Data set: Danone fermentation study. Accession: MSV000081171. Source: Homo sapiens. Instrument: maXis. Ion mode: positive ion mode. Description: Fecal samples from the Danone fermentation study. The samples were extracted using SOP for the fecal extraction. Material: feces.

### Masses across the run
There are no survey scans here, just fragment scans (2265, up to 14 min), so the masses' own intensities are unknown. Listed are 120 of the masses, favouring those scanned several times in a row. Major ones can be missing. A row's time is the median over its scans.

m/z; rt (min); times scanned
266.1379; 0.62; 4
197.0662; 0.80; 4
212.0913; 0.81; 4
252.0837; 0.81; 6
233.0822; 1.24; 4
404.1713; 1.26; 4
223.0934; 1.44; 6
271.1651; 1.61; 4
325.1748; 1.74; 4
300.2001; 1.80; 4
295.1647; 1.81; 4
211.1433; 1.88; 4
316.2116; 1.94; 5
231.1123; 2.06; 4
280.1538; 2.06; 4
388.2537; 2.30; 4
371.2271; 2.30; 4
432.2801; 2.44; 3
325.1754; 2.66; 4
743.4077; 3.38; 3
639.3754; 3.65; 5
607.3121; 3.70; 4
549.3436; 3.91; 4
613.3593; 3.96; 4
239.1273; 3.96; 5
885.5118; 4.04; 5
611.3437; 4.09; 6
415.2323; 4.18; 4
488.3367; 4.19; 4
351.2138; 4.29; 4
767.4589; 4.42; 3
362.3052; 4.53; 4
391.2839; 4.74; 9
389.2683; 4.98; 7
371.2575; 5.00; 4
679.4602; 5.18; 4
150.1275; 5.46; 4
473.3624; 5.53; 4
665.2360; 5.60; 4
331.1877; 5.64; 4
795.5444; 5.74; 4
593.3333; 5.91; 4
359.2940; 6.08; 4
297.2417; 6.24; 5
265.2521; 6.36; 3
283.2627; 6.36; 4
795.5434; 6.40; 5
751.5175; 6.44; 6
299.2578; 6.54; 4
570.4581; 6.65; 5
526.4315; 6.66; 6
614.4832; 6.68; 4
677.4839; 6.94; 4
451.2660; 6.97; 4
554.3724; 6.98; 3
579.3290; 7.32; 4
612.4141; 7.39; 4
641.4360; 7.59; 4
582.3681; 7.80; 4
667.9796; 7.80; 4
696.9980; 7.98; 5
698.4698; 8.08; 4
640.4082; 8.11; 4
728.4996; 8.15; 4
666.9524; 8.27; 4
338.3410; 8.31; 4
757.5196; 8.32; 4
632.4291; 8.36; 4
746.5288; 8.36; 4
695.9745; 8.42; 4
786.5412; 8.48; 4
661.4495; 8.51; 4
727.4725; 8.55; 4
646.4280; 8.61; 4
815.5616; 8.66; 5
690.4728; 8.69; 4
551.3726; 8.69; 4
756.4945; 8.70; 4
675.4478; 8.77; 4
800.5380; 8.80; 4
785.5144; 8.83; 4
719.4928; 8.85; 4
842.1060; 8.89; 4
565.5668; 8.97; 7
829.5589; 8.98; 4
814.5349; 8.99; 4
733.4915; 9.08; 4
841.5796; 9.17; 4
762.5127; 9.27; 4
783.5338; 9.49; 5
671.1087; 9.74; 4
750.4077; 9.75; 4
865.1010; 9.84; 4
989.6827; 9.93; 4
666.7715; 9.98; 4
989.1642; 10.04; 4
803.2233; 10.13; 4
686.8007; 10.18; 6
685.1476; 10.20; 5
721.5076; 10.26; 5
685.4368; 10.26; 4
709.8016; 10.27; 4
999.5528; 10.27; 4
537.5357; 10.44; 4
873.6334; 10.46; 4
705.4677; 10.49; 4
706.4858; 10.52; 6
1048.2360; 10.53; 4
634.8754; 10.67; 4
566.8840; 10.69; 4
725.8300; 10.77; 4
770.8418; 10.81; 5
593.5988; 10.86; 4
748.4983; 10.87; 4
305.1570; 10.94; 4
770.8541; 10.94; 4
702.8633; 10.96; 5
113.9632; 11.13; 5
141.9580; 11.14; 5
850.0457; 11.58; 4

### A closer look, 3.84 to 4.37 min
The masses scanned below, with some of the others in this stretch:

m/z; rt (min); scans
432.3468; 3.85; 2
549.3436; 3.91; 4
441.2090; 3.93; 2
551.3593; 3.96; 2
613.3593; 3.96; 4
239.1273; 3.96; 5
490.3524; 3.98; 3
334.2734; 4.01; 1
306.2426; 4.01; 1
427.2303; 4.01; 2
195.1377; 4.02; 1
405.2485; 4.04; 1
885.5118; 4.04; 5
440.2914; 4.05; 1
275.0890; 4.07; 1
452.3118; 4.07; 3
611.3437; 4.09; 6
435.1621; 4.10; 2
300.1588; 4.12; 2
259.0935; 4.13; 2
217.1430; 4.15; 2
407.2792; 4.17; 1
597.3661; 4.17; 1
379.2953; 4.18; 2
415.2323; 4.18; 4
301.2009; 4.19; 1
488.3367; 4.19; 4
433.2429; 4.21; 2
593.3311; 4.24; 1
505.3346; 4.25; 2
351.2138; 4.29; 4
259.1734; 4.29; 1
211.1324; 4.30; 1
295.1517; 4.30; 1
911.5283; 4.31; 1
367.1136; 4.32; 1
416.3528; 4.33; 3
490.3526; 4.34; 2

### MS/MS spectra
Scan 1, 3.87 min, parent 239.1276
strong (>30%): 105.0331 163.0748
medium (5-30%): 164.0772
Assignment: Ion C13H19O4+, likely [M+H]+ of C13H18O4; structure open. Estimated probability 1.00.
Peaks:
- 105.0331: C7H5O+
- 163.0748: C10H11O2+

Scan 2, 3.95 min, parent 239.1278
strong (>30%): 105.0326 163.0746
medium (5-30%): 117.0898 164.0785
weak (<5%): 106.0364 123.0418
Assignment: Ion C13H19O4+, likely [M+H]+ of C13H18O4; structure open. Estimated probability 1.00.
Peaks:
- 105.0326: C7H5O+
- 117.0898: C6H13O2+
- 163.0746: C10H11O2+

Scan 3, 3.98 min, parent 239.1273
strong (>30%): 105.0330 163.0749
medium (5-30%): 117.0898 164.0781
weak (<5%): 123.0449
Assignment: Ion C13H19O4+, likely [M+H]+ of C13H18O4; structure open. Estimated probability 1.00.
Peaks:
- 105.0330: C7H5O+
- 117.0898: C6H13O2+
- 163.0749: C10H11O2+

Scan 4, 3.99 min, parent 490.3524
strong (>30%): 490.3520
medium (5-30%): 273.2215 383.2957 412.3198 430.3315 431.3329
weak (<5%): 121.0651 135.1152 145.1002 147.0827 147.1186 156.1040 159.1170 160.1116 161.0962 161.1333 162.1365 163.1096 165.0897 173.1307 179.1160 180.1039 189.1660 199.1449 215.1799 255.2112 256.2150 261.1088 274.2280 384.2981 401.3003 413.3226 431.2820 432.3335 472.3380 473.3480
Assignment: Ion C29H48NO5+, likely [M+H]+ of C29H47NO5; structure open. Estimated probability 0.94.
Structure candidates for C29H47NO5 [M+H]+, most likely first:
- 0.15 CC(=O)OC1CC(CO)CNC12OC1CC3C4CCC5CC(O)CCC5(C)C4CCC3(C)C1C2C (in silico)
- 0.03 CC(=O)OC1CCC2(C)C(CCC3C2CCC2(C)C3CC3OC4(NCC(CO)CC4O)C(C)C32)C1 (in silico)
- 0.82 not listed
Peaks:
- 159.1170: C12H15+
- 165.0897: C10H13O2+
- 273.2215: C19H29O+
- 412.3198: C27H42NO2+
- 430.3315: C27H44NO3+
- 490.3520: C29H48NO5+ precursor

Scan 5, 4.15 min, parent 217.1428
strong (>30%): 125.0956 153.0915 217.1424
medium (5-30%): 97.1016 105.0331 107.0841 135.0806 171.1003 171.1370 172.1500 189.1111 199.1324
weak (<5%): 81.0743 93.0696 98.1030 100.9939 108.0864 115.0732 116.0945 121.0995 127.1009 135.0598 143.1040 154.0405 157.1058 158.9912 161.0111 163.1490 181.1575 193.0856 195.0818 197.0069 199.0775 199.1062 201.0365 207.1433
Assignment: Ion C11H21O4+, likely [M+H]+ of C11H20O4; structure open. Estimated probability 0.92.
Structure candidates for C11H20O4 [M+H]+, most likely first:
- 0.54 azelaic acid monoethyl ester, CCOC(=O)CCCCCCCC(=O)O
- 0.03 Undecanedioic acid, O=C(O)CCCCCCCCCC(=O)O
- 0.43 not listed
Peaks:
- 93.0696: C7H9+
- 97.1016: C7H13+
- 105.0331: C7H5O+
- 125.0956: C8H13O+
- 135.0806: C9H11O+
- 171.1003: C9H15O3+
- 171.1370: C10H19O2+
- 189.1111: C9H17O4+
- 199.1324: C11H19O3+
- 217.1424: C11H21O4+ precursor

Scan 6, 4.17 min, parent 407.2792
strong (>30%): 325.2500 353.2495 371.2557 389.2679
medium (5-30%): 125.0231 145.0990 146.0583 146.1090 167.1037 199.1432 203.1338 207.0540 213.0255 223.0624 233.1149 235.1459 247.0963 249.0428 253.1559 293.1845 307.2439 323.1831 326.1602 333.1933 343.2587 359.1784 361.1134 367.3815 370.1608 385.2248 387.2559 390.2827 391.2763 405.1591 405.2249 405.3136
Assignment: Ion C24H39O5+, likely [M+H]+ of C24H38O5; structure open.

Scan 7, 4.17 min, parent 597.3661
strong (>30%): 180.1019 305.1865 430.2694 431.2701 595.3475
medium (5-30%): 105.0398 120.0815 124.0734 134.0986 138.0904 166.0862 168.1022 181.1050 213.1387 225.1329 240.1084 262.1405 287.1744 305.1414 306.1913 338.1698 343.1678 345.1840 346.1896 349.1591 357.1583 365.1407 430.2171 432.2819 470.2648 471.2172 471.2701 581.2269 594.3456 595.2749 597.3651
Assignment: [M+H]+ of C33H48N4O6; best candidate, uncertain: Stercobilinogen, CCC1C(=O)NC(Cc2[nH]c(Cc3[nH]c(CC4NC(=O)C(C)C4CC)c(C)c3CCC(=O)O)c(CCC(=O)O)c2C)C1C. Estimated probability 0.67.
Structure candidates for C33H48N4O6 [M+H]+, most likely first:
- 0.67 Stercobilinogen, CCC1C(=O)NC(Cc2[nH]c(Cc3[nH]c(CC4NC(=O)C(C)C4CC)c(C)c3CCC(=O)O)c(CCC(=O)O)c2C)C1C
- 0.33 not listed
Peaks:
- 138.0904: C8H12NO+
- 166.0862: C9H12NO2+
- 168.1022: C9H14NO2+
- 180.1019: C10H14NO2+
- 213.1387: C14H17N2+
- 287.1744: C17H23N2O2+
- 305.1865: C17H25N2O3+
- 338.1698: C16H24N3O5+
- 345.1840: C24H25O2+
- 346.1896: C22H24N3O+
- 430.2694: C24H36N3O4+
- 597.3651: C33H49N4O6+ precursor

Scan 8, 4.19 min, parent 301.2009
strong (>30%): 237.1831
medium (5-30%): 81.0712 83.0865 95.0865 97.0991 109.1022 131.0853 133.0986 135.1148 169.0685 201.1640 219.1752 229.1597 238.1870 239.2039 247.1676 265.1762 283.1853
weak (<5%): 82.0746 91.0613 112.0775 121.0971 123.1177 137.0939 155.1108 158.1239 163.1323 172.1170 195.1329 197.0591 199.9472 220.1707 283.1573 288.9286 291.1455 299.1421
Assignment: Ranked ion formulas (unconfirmed): C16H29O5+, score 0.24. Neutral losses: CH2O2 + H2O to 237.1831.

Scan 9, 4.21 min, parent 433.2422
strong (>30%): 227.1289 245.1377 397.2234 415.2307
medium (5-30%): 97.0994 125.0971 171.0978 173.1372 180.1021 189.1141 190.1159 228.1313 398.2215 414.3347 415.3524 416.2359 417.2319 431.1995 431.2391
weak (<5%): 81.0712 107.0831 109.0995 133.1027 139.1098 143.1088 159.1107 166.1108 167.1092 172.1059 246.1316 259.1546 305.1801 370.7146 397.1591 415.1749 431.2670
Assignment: Ion formula probably C21H37O9+. A better scan would help confirm this.

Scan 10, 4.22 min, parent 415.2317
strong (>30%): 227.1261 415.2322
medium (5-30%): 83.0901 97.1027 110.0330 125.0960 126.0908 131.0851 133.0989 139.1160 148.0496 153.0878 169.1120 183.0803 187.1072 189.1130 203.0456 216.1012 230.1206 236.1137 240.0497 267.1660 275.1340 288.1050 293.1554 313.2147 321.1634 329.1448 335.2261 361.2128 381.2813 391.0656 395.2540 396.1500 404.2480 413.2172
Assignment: Composition C21H35O8+; not identified further. A better scan would help confirm this.

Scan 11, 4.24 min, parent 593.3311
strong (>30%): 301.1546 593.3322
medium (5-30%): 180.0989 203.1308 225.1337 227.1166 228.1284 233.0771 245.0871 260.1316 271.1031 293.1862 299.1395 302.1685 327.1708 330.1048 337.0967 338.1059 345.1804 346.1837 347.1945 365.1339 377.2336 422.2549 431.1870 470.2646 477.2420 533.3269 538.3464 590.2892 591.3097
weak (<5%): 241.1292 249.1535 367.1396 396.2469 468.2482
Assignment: Ion C33H45N4O6+, likely [M+H]+ of C33H44N4O6; structure open. Estimated probability 0.75. Class: Tetrapyrroles and derivatives.
Structure candidates for C33H44N4O6 [M+H]+, most likely first:
- 0.47 Urobilinogen, CCC1=C(C)C(Cc2[nH]c(Cc3[nH]c(CC4NC(=O)C(C)=C4CC)c(C)c3CCC(=O)O)c(CCC(=O)O)c2C)NC1=O
- 0.53 not listed
Peaks:
- 203.1308: C13H17NO+•
- 225.1337: C10H17N4O2+
- 227.1166: C14H15N2O+
- 233.0771: C8H13N2O6+
- 241.1292: C10H17N4O3+
- 245.0871: C8H13N4O5+
- 271.1031: C10H15N4O5+
- 293.1862: C16H25N2O3+
- 299.1395: C17H19N2O3+
- 301.1546: C17H21N2O3+
- 302.1685: C13H24N3O5+
- 327.1708: C19H23N2O3+
- 345.1804: C19H25N2O4+
- 347.1945: C19H27N2O4+
- 365.1339: C20H19N3O4+•
- 367.1396: C19H19N4O4+
- 396.2469: C20H34N3O5+
- 422.2549: C26H34N2O3+•
- 431.1870: C30H25NO2+•
- 468.2482: C26H34N3O5+
- 470.2646: C26H36N3O5+
- 477.2420: C31H31N3O2+•
- 593.3322: C33H45N4O6+ precursor

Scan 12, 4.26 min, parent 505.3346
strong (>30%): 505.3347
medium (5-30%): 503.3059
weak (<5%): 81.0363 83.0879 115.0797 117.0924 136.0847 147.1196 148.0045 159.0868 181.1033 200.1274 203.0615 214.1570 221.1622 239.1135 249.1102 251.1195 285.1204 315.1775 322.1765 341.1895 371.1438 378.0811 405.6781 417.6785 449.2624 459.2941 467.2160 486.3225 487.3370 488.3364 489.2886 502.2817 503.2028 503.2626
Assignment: Ion formula probably C24H50NaO9+. Another ion of the same compound would help confirm this.

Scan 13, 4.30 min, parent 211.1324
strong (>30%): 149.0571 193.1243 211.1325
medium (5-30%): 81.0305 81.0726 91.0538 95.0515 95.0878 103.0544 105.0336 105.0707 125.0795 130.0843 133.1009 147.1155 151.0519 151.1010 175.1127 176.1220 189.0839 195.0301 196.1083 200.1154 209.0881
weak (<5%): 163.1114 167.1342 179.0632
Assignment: Ion formula probably C12H19O3+.

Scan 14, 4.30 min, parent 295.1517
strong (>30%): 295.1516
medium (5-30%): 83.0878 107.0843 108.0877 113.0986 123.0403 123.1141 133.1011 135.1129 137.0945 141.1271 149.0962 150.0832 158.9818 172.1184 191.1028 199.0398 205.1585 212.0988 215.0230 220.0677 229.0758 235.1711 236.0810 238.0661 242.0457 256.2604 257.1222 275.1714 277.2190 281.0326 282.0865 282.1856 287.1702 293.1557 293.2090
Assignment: By mass alone: 172.1184 C6H14N5O+, 141.1271 C9H17O+, 133.1011 C10H13+, 107.0843 C8H11+.

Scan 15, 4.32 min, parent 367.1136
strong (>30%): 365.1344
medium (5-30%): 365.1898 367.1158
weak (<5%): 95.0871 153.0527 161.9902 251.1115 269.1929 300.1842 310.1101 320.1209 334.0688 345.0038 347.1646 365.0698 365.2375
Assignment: Ion formula probably C19H20NaO6+. A better scan would help confirm this. Much of the strong signal is not assigned to this ion.

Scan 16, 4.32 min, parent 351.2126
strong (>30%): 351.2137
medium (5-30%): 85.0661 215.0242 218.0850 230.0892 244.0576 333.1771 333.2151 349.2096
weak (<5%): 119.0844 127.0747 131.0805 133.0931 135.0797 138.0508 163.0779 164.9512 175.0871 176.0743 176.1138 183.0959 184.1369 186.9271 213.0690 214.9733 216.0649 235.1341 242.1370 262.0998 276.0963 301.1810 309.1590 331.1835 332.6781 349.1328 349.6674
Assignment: Ion formula probably C18H32NaO5+. Another ion of the same compound would help confirm this.

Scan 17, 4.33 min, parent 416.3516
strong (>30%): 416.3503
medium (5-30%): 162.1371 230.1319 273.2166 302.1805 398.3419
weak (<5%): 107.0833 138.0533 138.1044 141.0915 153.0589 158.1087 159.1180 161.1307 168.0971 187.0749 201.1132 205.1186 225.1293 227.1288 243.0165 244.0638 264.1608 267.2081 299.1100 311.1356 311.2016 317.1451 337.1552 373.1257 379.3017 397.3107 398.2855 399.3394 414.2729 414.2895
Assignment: Ion formula probably C27H46NO2+.

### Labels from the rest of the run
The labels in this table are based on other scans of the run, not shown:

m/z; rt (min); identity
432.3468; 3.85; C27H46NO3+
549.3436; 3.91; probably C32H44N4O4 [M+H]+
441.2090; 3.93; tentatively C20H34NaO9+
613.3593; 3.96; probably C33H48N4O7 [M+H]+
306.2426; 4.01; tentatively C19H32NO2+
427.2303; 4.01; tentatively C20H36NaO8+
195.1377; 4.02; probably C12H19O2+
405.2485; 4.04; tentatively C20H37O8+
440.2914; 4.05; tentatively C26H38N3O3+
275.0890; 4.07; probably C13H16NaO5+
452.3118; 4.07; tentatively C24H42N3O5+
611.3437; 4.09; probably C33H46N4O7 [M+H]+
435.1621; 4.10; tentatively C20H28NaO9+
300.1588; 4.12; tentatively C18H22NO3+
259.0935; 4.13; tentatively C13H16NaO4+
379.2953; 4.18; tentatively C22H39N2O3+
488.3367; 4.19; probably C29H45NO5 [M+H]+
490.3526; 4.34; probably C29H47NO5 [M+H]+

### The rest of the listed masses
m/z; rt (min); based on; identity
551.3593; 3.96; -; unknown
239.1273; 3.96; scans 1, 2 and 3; probably C13H18O4 [M+H]+
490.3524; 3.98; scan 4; probably C29H47NO5 [M+H]+
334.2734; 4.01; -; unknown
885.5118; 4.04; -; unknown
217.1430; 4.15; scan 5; probably C11H20O4 [M+H]+
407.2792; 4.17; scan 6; probably C24H38O5 [M+H]+
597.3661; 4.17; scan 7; tentatively Stercobilinogen, C33H48N4O6 [M+H]+
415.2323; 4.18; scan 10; probably C21H35O8+
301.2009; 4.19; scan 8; unknown
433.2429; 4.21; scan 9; tentatively C21H37O9+
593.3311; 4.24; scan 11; probably C33H44N4O6 [M+H]+
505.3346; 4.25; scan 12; tentatively C24H50NaO9+
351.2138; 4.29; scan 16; tentatively C18H32NaO5+
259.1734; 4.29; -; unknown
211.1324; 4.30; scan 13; tentatively C12H19O3+
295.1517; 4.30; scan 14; unknown
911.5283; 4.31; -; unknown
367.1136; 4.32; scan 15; tentatively C19H20NaO6+ (the spectrum may be mixed)
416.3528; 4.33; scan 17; tentatively C27H46NO2+